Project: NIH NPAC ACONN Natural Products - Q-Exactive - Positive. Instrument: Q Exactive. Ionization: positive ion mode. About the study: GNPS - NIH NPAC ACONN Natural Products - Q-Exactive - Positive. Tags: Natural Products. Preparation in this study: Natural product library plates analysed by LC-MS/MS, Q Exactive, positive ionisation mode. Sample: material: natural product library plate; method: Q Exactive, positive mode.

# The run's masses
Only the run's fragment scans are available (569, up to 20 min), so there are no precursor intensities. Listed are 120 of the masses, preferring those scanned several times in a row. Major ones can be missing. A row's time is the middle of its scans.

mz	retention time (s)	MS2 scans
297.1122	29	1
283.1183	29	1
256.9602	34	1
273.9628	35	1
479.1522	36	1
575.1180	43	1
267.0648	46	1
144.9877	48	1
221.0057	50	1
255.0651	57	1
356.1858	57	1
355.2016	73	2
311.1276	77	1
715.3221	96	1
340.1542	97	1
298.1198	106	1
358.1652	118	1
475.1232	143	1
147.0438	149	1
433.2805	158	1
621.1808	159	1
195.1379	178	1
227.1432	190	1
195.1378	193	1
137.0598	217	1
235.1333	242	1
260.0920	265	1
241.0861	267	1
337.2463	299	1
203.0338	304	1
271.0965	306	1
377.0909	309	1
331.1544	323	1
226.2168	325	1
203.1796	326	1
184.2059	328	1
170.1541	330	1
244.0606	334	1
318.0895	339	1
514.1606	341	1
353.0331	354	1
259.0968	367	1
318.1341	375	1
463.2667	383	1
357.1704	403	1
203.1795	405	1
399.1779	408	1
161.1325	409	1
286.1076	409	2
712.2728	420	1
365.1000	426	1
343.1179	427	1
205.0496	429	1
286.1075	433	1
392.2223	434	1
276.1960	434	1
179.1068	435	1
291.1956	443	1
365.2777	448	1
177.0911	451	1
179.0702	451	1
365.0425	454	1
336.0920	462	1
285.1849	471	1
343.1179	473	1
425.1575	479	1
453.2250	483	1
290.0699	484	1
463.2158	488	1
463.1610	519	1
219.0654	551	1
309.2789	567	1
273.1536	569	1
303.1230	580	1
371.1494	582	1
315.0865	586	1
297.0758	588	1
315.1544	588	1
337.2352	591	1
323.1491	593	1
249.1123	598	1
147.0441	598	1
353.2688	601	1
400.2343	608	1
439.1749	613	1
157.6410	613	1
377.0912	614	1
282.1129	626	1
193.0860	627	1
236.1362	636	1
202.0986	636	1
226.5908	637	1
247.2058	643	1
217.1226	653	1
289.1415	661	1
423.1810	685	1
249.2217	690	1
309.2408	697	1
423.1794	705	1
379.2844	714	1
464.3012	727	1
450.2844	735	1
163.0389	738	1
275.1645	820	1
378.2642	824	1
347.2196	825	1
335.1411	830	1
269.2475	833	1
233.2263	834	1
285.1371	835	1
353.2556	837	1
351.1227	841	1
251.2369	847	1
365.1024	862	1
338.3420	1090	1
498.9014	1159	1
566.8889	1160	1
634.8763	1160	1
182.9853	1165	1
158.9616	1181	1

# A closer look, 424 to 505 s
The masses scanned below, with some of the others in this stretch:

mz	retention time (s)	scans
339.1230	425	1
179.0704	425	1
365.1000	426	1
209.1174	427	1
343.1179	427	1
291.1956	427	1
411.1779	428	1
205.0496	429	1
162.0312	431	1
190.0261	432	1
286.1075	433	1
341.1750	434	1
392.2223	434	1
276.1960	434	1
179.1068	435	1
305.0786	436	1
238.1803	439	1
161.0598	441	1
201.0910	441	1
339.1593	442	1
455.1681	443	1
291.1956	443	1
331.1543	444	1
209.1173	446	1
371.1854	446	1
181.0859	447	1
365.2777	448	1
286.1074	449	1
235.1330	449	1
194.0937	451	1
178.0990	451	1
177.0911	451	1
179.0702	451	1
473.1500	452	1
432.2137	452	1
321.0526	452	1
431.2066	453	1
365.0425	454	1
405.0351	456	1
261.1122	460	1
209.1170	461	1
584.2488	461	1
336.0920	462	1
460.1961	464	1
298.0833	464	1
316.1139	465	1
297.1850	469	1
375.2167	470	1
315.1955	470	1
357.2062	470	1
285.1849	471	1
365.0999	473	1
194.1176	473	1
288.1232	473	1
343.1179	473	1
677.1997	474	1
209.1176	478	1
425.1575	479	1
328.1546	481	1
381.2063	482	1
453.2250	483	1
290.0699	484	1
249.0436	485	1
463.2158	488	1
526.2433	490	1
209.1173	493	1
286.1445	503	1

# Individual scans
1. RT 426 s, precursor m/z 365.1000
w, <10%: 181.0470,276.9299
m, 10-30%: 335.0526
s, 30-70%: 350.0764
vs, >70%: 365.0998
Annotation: Likely formula C19H18O6 ([M+Na]+, ion C19H18NaO6+). (p = 0.88).
Peak assignments:
- 365.0998: precursor
- 350.0764: C18H15NaO6+•
- 335.0526: C17H12NaO6+ loss of C2H6
- 181.0470: C7H10NaO4+
Possible structures for C19H18O6 [M+Na]+ (probability):
- zapotin, COc1cccc(OC)c1-c1cc(=O)c2c(OC)c(OC)ccc2o1: 38%
- Scutellarein tetramethyl ether, COc1ccc(-c2cc(=O)c3c(OC)c(OC)c(OC)cc3o2)cc1: 9%
- 6-Demethoxytangeretin, COc1ccc(-c2cc(=O)c3c(OC)cc(OC)c(OC)c3o2)cc1: 5%
- 2-(4-hydroxy-3-methylphenyl)-5,6,7-trimethoxychromen-4-one, COc1cc2oc(-c3ccc(O)c(C)c3)cc(=O)c2c(OC)c1OC: 3%
- Cerrosillin, COc1cc(OC)cc(-c2cc(=O)c3c(OC)c(OC)ccc3o2)c1: 3%
- something else: 42%

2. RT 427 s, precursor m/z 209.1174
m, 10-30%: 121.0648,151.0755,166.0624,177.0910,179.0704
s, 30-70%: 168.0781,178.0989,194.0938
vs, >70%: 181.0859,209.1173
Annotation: The ion is C12H17O3+. (p = 1.00).
Peak assignments:
- 209.1173: precursor
- 194.0938: C11H14O3+•
- 181.0859: C10H13O3+ loss of C2H4
- 179.0704: C10H11O3+ loss of C2H6
- 178.0989: C11H14O2+•
- 177.0910: C11H13O2+ loss of CH4O
- 168.0781: C9H12O3+•
- 166.0624: C9H10O3+•
- 151.0755: C9H11O2+ loss of C3H6O
- 121.0648: C8H9O+ loss of C4H8O2

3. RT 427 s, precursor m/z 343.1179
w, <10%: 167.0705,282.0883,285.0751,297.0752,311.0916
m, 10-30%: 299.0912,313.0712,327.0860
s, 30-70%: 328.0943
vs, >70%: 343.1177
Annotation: Comes out with scan 1, and the two masses fit one molecule, C19H18O6, as [M+Na]+ there and [M+H]+ here. That would make the ion C19H19O6+.
Peak assignments:
- 343.1177: precursor
- 328.0943: C18H16O6+•
- 327.0860: C18H15O6+ loss of CH4
- 313.0712: C17H13O6+ loss of C2H6
- 311.0916: C18H15O5+ loss of CH4O
- 299.0912: C17H15O5+ loss of C2H4O
- 297.0752: C17H13O5+ loss of C2H6O
- 282.0883: C17H14O4+•
Possible structures for C19H18O6 [M+H]+ (probability):
- zapotin, COc1cccc(OC)c1-c1cc(=O)c2c(OC)c(OC)ccc2o1: 11%
- something else: 89%

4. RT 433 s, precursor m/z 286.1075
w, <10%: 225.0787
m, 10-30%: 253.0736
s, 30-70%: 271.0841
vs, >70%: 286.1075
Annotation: Likely formula C16H15NO4 ([M+H]+, ion C16H16NO4+). (p = 1.00).
Peak assignments:
- 286.1075: precursor
- 271.0841: C15H13NO4+•
- 253.0736: C15H11NO3+•
- 225.0787: C14H11NO2+•

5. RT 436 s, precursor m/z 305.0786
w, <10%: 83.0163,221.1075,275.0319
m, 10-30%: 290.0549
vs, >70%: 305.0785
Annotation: Likely formula C17H14O4 ([M+Na]+, ion C17H14NaO4+). (p = 0.77).
Peak assignments:
- 305.0785: precursor
- 290.0549: C16H11NaO4+•
- 275.0319: C15H8NaO4+ loss of C2H6
Possible structures for C17H14O4 [M+Na]+ (probability):
- 3,7-Dimethoxyflavone, COc1ccc2c(=O)c(OC)c(-c3ccccc3)oc2c1: 24%
- 3,5-dimethoxyflavone, COc1c(-c2ccccc2)oc2cccc(OC)c2c1=O: 7%
- 2-[(3,4-dimethoxyphenyl)methylidene]-1-benzofuran-3-one, COc1ccc(C=C2Oc3ccccc3C2=O)cc1OC: 7%
- something else: 62%

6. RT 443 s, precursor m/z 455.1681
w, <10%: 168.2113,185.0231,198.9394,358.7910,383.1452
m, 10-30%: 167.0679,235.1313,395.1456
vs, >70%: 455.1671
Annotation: Best ion formula, uncertain: C23H28NaO8+. (p = 0.83).
Peak assignments:
- 455.1671: precursor
- 395.1456: C21H24NaO6+ loss of C2H4O2
- 235.1313: C12H20NaO3+
- 167.0679: C7H12NaO3+

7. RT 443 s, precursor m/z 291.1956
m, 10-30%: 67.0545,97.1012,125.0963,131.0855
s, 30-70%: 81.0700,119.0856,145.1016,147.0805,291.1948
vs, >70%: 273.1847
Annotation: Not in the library, but it fragments like FA 18:4;O offset by -2.0157 = -H2. That gives C18H26O3 ([M+H]+). Suggests two fewer hydrogens (one more ring or double bond). The link is tentative.
Peak assignments:
- 291.1948: precursor
- 273.1847: C18H25O2+ loss of H2O
- 147.0805: C10H11O+
- 145.1016: C11H13+
- 131.0855: C10H11+
- 125.0963: C8H13O+
- 119.0856: C9H11+
- 97.1012: C7H13+
- 81.0700: C6H9+
- 67.0545: C5H7+

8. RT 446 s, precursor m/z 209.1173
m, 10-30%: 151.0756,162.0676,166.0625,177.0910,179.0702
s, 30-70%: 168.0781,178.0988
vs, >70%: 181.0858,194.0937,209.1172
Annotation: The ion is C12H17O3+. (p = 1.00).
Peak assignments:
- 209.1172: precursor
- 194.0937: C11H14O3+•
- 181.0858: C10H13O3+ loss of C2H4
- 179.0702: C10H11O3+ loss of C2H6
- 178.0988: C11H14O2+•
- 177.0910: C11H13O2+ loss of CH4O
- 168.0781: C9H12O3+•
- 166.0625: C9H10O3+•
- 162.0676: C10H10O2+•
- 151.0756: C9H11O2+ loss of C3H6O

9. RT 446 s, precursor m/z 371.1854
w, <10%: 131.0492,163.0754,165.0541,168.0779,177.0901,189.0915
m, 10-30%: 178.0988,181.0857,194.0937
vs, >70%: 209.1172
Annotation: Likely formula C22H26O5 ([M+H]+, ion C22H27O5+). (p = 0.72).
Peak assignments:
- 209.1172: C12H17O3+
- 194.0937: C11H14O3+•
- 189.0915: C12H13O2+
- 181.0857: C10H13O3+
- 178.0988: C11H14O2+•
- 163.0754: C10H11O2+
- 131.0492: C9H7O+
Possible structures for C22H28O6 [M+H-H2O]+ (probability):
- COc1cc(C=CCO)ccc1OC(C)Cc1cc(OC)c(OC)c(OC)c1: 18%
- something else: 82%

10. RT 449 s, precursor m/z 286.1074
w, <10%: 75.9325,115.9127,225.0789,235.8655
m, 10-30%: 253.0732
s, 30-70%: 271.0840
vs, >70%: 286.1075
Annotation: Likely formula C16H15NO4 ([M+H]+, ion C16H16NO4+). (p = 1.00).
Peak assignments:
- 286.1075: precursor
- 271.0840: C15H13NO4+•
- 253.0732: C15H11NO3+•
- 225.0789: C14H11NO2+•

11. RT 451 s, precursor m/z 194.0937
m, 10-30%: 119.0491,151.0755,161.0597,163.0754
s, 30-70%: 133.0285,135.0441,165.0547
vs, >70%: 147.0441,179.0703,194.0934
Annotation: Likely calcium adduct ion: CaC5H18N2O3+. (p = 0.54)

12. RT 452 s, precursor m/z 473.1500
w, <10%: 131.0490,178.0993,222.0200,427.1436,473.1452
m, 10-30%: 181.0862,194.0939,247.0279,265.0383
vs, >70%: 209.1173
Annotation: Tentative formulas, best first: C22H25N4O6S+ 0.10. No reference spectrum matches.

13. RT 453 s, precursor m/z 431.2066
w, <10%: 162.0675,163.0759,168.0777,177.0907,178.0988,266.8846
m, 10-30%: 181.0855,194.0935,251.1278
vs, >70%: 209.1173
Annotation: Likely formula C24H30O7 ([M+H]+, ion C24H31O7+). (p = 0.75).
Peak assignments:
- 251.1278: C14H19O4+
- 209.1173: C12H17O3+
- 194.0935: C11H14O3+•
- 181.0855: C10H13O3+
- 177.0907: C11H13O2+
Possible structures for C24H30O7 [M+H]+ (probability):
- COc1cc(C=CCOC(C)=O)ccc1OC(C)Cc1cc(OC)c(OC)c(OC)c1 (in silico): 18%
- COc1cc(CC(C)Oc2c(OC)cc(C=CC(C)=O)cc2OC)cc(OC)c1OC (in silico): 5%
- something else: 77%

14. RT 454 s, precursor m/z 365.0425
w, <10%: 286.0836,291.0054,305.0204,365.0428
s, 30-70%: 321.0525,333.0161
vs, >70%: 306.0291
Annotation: Best ion formula, uncertain: C18H14KO6+. Another ion of the same compound would help confirm this. (p = 0.62).
Peak assignments:
- 365.0428: precursor
- 333.0161: C17H10KO5+ loss of CH4O
- 321.0525: C17H14KO4+ loss of CO2
- 306.0291: C16H11KO4+•
- 291.0054: C15H8KO4+ loss of C3H6O2

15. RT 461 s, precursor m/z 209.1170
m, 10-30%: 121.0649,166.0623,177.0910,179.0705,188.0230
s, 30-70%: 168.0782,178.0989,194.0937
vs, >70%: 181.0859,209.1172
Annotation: The ion is C12H17O3+. (p = 1.00).
Peak assignments:
- 209.1172: precursor
- 194.0937: C11H14O3+•
- 181.0859: C10H13O3+ loss of C2H4
- 179.0705: C10H11O3+ loss of C2H6
- 178.0989: C11H14O2+•
- 177.0910: C11H13O2+ loss of CH4O
- 168.0782: C9H12O3+•
- 166.0623: C9H10O3+•
- 121.0649: C8H9O+ loss of C4H8O2
Possible structures (probability):
- alpha-Asarone, CC=Cc1cc(OC)c(OC)cc1OC as [M+H]+: 6%
- Isoelemicin, CC=Cc1cc(OC)c(OC)c(OC)c1 as [M+H]+: 6%
- 1-(3,4,5-trimethoxyphenyl)propan-2-ol, COc1cc(CC(C)O)cc(OC)c1OC as [M+H-H2O]+ (in silico): 3%
- something else: 85%

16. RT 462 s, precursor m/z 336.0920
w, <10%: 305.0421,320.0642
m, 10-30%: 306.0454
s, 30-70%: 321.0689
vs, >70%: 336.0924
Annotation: Tentative formulas, best first: C18H20Cl2NO+ 0.31; C12H18NO10+ 0.10. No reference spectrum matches.

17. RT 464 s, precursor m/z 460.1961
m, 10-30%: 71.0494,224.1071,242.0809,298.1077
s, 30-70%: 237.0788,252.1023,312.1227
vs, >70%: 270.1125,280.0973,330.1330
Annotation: Tentative formulas, best first: C24H30NO8+ 0.55. Assuming C24H30NO8+: fragment formulas: 330.1330 C18H20NO5+, 312.1227 C18H18NO4+, 298.1077 C17H16NO4+, 280.0973 C17H14NO3+, 270.1125 C16H16NO3+, 252.1023 C16H14NO2+, 242.0809 C14H12NO3+, 224.1071 C15H14NO+, 71.0494 C4H7O+. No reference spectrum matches.

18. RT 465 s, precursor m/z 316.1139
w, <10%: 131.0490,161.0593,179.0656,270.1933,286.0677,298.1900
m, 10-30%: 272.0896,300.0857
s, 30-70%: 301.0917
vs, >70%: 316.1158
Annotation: No formula scored well. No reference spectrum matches.

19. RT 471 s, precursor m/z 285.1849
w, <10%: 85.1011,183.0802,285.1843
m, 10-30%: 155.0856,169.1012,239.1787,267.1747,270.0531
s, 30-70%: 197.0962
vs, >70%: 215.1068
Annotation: The ion is C19H25O2+. (p = 0.99).
Peak assignments:
- 285.1843: precursor
- 267.1747: C19H23O+ loss of H2O
- 239.1787: C18H23+ loss of CH2O2
- 215.1068: C14H15O2+ loss of C5H10
- 197.0962: C14H13O+ loss of C5H12O
- 183.0802: C13H11O+
- 169.1012: C13H13+
- 155.0856: C12H11+
- 85.1011: C6H13+

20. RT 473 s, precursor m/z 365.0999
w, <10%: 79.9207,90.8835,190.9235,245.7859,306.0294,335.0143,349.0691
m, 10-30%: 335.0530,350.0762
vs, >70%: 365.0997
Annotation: [M+Na]+ of C19H18O6; a weak lead is 6-Demethoxytangeretin, COc1ccc(-c2cc(=O)c3c(OC)cc(OC)c(OC)c3o2)cc1 or something close to it. (p = 0.60).
Peak assignments:
- 365.0997: precursor
- 350.0762: C18H15NaO6+•
- 349.0691: C18H14NaO6+ loss of CH4
- 335.0530: C17H12NaO6+ loss of C2H6

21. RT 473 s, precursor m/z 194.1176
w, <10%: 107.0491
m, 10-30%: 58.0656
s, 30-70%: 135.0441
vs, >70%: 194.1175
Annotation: Tentatively (4-carboxyphenyl)methyl-trimethylazanium, C[N+](C)(C)Cc1ccc(C(=O)O)cc1 (C11H16NO2, [M]+). (p = 0.58).
Peak assignments:
- 194.1175: precursor
- 135.0441: C8H7O2+ loss of C3H9N
- 107.0491: C7H7O+ loss of C4H9NO
- 58.0656: C3H8N+
Possible structures for C11H16NO2 [M]+ (probability):
- (4-carboxyphenyl)methyl-trimethylazanium, C[N+](C)(C)Cc1ccc(C(=O)O)cc1: 58%
- (3-carboxyphenyl)methyl-trimethylazanium, C[N+](C)(C)Cc1cccc(C(=O)O)c1: 6%
- something else: 36%

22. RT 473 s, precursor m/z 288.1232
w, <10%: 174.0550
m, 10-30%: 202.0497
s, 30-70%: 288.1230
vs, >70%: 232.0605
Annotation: Likely formula C16H17NO4 ([M+H]+, ion C16H18NO4+). (p = 0.89).
Peak assignments:
- 288.1230: precursor
- 232.0605: C12H10NO4+ loss of C4H8
- 202.0497: C11H8NO3+ loss of C5H10O
- 174.0550: C10H8NO2+
Possible structures for C16H17NO4 [M+H]+ (probability):
- COc1c(CC=C(C)C)c(=O)[nH]c2c3c(ccc12)OCO3: 36%
- LUNINE, CC(C)C1Cc2c(n(C)c3c4c(ccc3c2=O)OCO4)O1: 13%
- something else: 51%

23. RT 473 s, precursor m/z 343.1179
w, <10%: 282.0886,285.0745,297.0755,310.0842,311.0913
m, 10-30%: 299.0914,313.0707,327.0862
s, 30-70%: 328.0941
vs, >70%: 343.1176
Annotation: Comes out with scan 20, and together they fit one molecule, C19H18O6, as [M+Na]+ there and [M+H]+ here. The ion is then C19H19O6+.
Peak assignments:
- 343.1176: precursor
- 328.0941: C18H16O6+•
- 327.0862: C18H15O6+ loss of CH4
- 313.0707: C17H13O6+ loss of C2H6
- 311.0913: C18H15O5+ loss of CH4O
- 299.0914: C17H15O5+ loss of C2H4O
- 297.0755: C17H13O5+ loss of C2H6O
- 282.0886: C17H14O4+•
Possible structures for C19H18O6 [M+H]+ (probability):
- zapotin, COc1cccc(OC)c1-c1cc(=O)c2c(OC)c(OC)ccc2o1: 11%
- something else: 89%

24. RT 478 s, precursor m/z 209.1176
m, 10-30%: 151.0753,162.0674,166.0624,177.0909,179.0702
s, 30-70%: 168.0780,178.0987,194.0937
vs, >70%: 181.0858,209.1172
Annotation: The ion is C12H17O3+. (p = 1.00).
Peak assignments:
- 209.1172: precursor
- 194.0937: C11H14O3+•
- 181.0858: C10H13O3+ loss of C2H4
- 179.0702: C10H11O3+ loss of C2H6
- 178.0987: C11H14O2+•
- 177.0909: C11H13O2+ loss of CH4O
- 168.0780: C9H12O3+•
- 166.0624: C9H10O3+•
- 162.0674: C10H10O2+•
- 151.0753: C9H11O2+ loss of C3H6O

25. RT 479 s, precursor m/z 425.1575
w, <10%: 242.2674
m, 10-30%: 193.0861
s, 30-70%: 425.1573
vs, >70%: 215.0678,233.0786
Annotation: The ion is C22H26NaO7+. (p = 0.99).
Peak assignments:
- 425.1573: precursor
- 233.0786: C11H14NaO4+
- 215.0678: C11H12NaO3+
- 193.0861: C11H13O3+
Possible structures for C22H26O7 [M+Na]+ (probability):
- COc1c(C)c(O)c(C)c(C)c1C(=O)Oc1c(C)c(C)c(C(=O)O)c(OC)c1C: 22%
- something else: 78%

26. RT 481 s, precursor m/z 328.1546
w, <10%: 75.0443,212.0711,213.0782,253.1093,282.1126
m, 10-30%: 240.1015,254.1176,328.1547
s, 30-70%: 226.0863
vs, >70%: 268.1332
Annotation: The ion is C19H22NO4+. (p = 0.99).
Peak assignments:
- 328.1547: precursor
- 282.1126: C17H16NO3+ loss of C2H6O
- 268.1332: C17H18NO2+ loss of C2H4O2
- 254.1176: C16H16NO2+ loss of C3H6O2
- 240.1015: C15H14NO2+ loss of C4H8O2
- 226.0863: C14H12NO2+
- 212.0711: C13H10NO2+
- 75.0443: C3H7O2+

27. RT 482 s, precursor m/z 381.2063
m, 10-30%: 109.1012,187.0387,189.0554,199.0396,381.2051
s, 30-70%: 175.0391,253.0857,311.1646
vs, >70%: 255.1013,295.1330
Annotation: The ion is C24H29O4+. (p = 0.92).
Peak assignments:
- 381.2051: precursor
- 311.1646: C20H23O3+ loss of C4H6O
- 295.1330: C19H19O3+ loss of C5H10O
- 255.1013: C16H15O3+
- 253.0857: C16H13O3+
- 199.0396: C12H7O3+
- 189.0554: C11H9O3+
- 187.0387: C11H7O3+
- 175.0391: C10H7O3+
- 109.1012: C8H13+

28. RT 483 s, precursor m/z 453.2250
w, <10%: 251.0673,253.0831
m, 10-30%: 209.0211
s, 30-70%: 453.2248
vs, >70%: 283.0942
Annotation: The ion is C25H34NaO6+. (p = 0.91).
Peak assignments:
- 453.2248: precursor
- 283.0942: C15H16NaO4+
- 209.0211: C11H6NaO3+
Possible structures for C25H34O6 [M+Na]+ (probability):
- Integric acid, C=C(C=O)C1CC2(C)C(=CC1=O)C(OC(=O)C(C)=CC(C)CCCC)CCC2C(=O)O: 14%
- Eremoxylarin C, C=C(C=O)C1CC2(C)C(=CC1=O)C(OC(=O)C=CC(C)CC(C)CC)CCC2C(=O)O: 5%
- something else: 81%

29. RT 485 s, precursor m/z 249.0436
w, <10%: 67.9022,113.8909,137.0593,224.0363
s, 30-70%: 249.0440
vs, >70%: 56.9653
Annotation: Reads as inorganic or metal-containing ion. (p = 0.65)

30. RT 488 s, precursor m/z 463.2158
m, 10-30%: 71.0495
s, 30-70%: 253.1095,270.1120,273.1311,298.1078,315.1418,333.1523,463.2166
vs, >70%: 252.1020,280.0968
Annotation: Low-mass fragments fit 71.0495 C4H7O+. No formula scored well. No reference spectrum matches.

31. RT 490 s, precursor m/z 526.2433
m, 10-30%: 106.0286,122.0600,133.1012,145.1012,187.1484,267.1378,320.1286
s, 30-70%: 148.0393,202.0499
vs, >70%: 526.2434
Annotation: [M+H]+ of C29H35NO8; a weak lead is CC(=O)OCC1(C)C(OC(C)=O)CCC2(C)C3C(O)c4c(cc(-c5cccnc5)oc4=O)OC3(C)CCC12 or something close to it. (p = 0.51). Likely class: Steroids and steroid derivatives.
Peak assignments:
- 526.2434: precursor
- 320.1286: C20H18NO3+
- 267.1378: C18H19O2+
- 202.0499: C11H8NO3+
- 187.1484: C14H19+
- 148.0393: C8H6NO2+
- 145.1012: C11H13+
- 133.1012: C10H13+
- 122.0600: C7H8NO+
- 106.0286: C6H4NO+
Possible structures for C29H35NO8 [M+H]+ (probability):
- CC(=O)OCC1(C)C(OC(C)=O)CCC2(C)C3C(O)c4c(cc(-c5cccnc5)oc4=O)OC3(C)CCC12: 40%
- CC1(COC(=O)C2CC2)C(O)CCC2(C)C1CC(O)C1(C)Oc3cc(-c4cccnc4)oc(=O)c3C(O)C21: 5%
- something else: 55%

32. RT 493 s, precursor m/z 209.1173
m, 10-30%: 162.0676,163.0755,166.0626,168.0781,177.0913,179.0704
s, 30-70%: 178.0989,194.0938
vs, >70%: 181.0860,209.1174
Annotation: The ion is C12H17O3+. (p = 1.00).
Peak assignments:
- 209.1174: precursor
- 194.0938: C11H14O3+•
- 181.0860: C10H13O3+ loss of C2H4
- 179.0704: C10H11O3+ loss of C2H6
- 178.0989: C11H14O2+•
- 177.0913: C11H13O2+ loss of CH4O
- 168.0781: C9H12O3+•
- 166.0626: C9H10O3+•
- 163.0755: C10H11O2+ loss of C2H6O
- 162.0676: C10H10O2+•

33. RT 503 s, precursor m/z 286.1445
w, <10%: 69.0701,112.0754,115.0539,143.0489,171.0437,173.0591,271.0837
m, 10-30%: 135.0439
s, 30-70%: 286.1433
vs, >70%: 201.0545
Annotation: Putatively Piperine (C17H19NO3, [M+H]+): O=C(C=CC=Cc1ccc2c(c1)OCO2)N1CCCCC1.
Peak assignments:
- 286.1433: precursor
- 201.0545: C12H9O3+ (*C(=O)C=CC=Cc1ccc2c(c1)OCO2)
- 173.0591: C11H9O2+ (*C=CC=Cc1ccc2c(c1)OCO2)
- 171.0437: C11H7O2+
- 143.0489: C10H7O+
- 135.0439: C8H7O2+
- 115.0539: C9H7+
- 112.0754: C6H10NO+ (*C(=O)N1CCCCC1)
- 69.0701: C5H9+

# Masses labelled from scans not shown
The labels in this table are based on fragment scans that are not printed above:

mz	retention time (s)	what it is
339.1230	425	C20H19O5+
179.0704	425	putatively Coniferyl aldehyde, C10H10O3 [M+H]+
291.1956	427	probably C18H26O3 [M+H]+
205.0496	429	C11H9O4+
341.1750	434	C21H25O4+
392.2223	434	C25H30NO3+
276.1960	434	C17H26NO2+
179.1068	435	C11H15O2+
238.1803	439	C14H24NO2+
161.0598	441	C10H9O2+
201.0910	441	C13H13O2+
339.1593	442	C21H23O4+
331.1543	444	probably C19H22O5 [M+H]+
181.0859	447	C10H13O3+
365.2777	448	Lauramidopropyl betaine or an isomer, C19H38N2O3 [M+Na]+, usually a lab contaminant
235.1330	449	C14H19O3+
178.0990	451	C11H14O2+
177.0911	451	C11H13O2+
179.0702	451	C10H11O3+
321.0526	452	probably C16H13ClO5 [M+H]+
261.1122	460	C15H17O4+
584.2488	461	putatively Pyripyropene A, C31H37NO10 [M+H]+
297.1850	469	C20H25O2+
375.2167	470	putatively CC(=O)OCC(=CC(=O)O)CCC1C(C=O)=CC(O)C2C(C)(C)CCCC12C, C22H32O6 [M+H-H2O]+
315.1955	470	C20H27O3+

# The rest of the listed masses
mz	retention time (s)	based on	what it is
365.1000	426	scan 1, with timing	probably [M+Na]+ of the molecule that gives 343.1179 (C19H18O6)
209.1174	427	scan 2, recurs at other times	C12H17O3+ (perhaps background, or a peak's tail)
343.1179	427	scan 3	probably C19H18O6 [M+H]+
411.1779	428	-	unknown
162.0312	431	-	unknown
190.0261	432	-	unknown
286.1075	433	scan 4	probably C16H15NO4 [M+H]+
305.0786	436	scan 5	probably C17H14O4 [M+Na]+
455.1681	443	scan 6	tentatively C23H28NaO8+
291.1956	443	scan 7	probably C18H26O3 [M+H]+
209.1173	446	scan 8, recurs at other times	C12H17O3+ (perhaps background, or a peak's tail)
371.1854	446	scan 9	probably C22H26O5 [M+H]+
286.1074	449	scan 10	probably C16H15NO4 [M+H]+
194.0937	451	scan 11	probably a calcium adduct ion
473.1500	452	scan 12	unknown
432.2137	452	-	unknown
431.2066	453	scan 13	probably C24H30O7 [M+H]+
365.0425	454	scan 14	tentatively C18H14KO6+
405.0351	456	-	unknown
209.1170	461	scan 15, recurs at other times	C12H17O3+ (perhaps background, or a peak's tail)
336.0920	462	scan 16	unknown
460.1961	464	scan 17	unknown
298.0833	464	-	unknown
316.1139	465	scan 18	unknown
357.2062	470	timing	probably [M+H-2H2O]+ of the molecule that gives 375.2167 (C22H32O6)
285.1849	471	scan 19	C19H25O2+
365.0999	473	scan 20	tentatively 6-Demethoxytangeretin or an isomer, C19H18O6 [M+Na]+
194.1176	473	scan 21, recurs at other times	tentatively (4-carboxyphenyl)methyl-trimethylazanium, C11H16NO2 [M]+, usually a lab contaminant (perhaps background, or a peak's tail)
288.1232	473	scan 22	probably C16H17NO4 [M+H]+
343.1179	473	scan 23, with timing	probably [M+H]+ of the molecule that gives 365.0999 (tentatively 6-Demethoxytangeretin or an isomer)
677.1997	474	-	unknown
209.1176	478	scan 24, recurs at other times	C12H17O3+ (perhaps background, or a peak's tail)
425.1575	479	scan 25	C22H26NaO7+
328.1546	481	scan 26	C19H22NO4+
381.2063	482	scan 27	C24H29O4+
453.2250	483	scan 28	C25H34NaO6+
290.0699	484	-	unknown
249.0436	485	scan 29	probably an inorganic or metal-containing ion
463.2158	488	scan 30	unknown
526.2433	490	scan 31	tentatively CC(=O)OCC1(C)C(OC(C)=O)CCC2(C)C3C(O)c4c(cc(-c5cccnc5)oc4=O)OC3(C)CCC12 or an isomer, C29H35NO8 [M+H]+
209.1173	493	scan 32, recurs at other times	C12H17O3+ (perhaps background, or a peak's tail)
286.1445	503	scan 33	putatively Piperine, C17H19NO3 [M+H]+

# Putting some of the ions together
- At 427 s, 2 masses probably come from one molecule, C19H18O6: 343.1179 [M+H]+ and 365.1000 [M+Na]+.
- At 470 s, 2 masses probably come from one molecule, putatively CC(=O)OCC(=CC(=O)O)CCC1C(C=O)=CC(O)C2C(C)(C)CCCC12C (C22H32O6): 375.2167 [M+H-H2O]+ and 357.2062 [M+H-2H2O]+.
- At 473 s, 2 masses probably come from one molecule, tentatively 6-Demethoxytangeretin or an isomer (C19H18O6): 365.0999 [M+Na]+ and 343.1179 [M+H]+.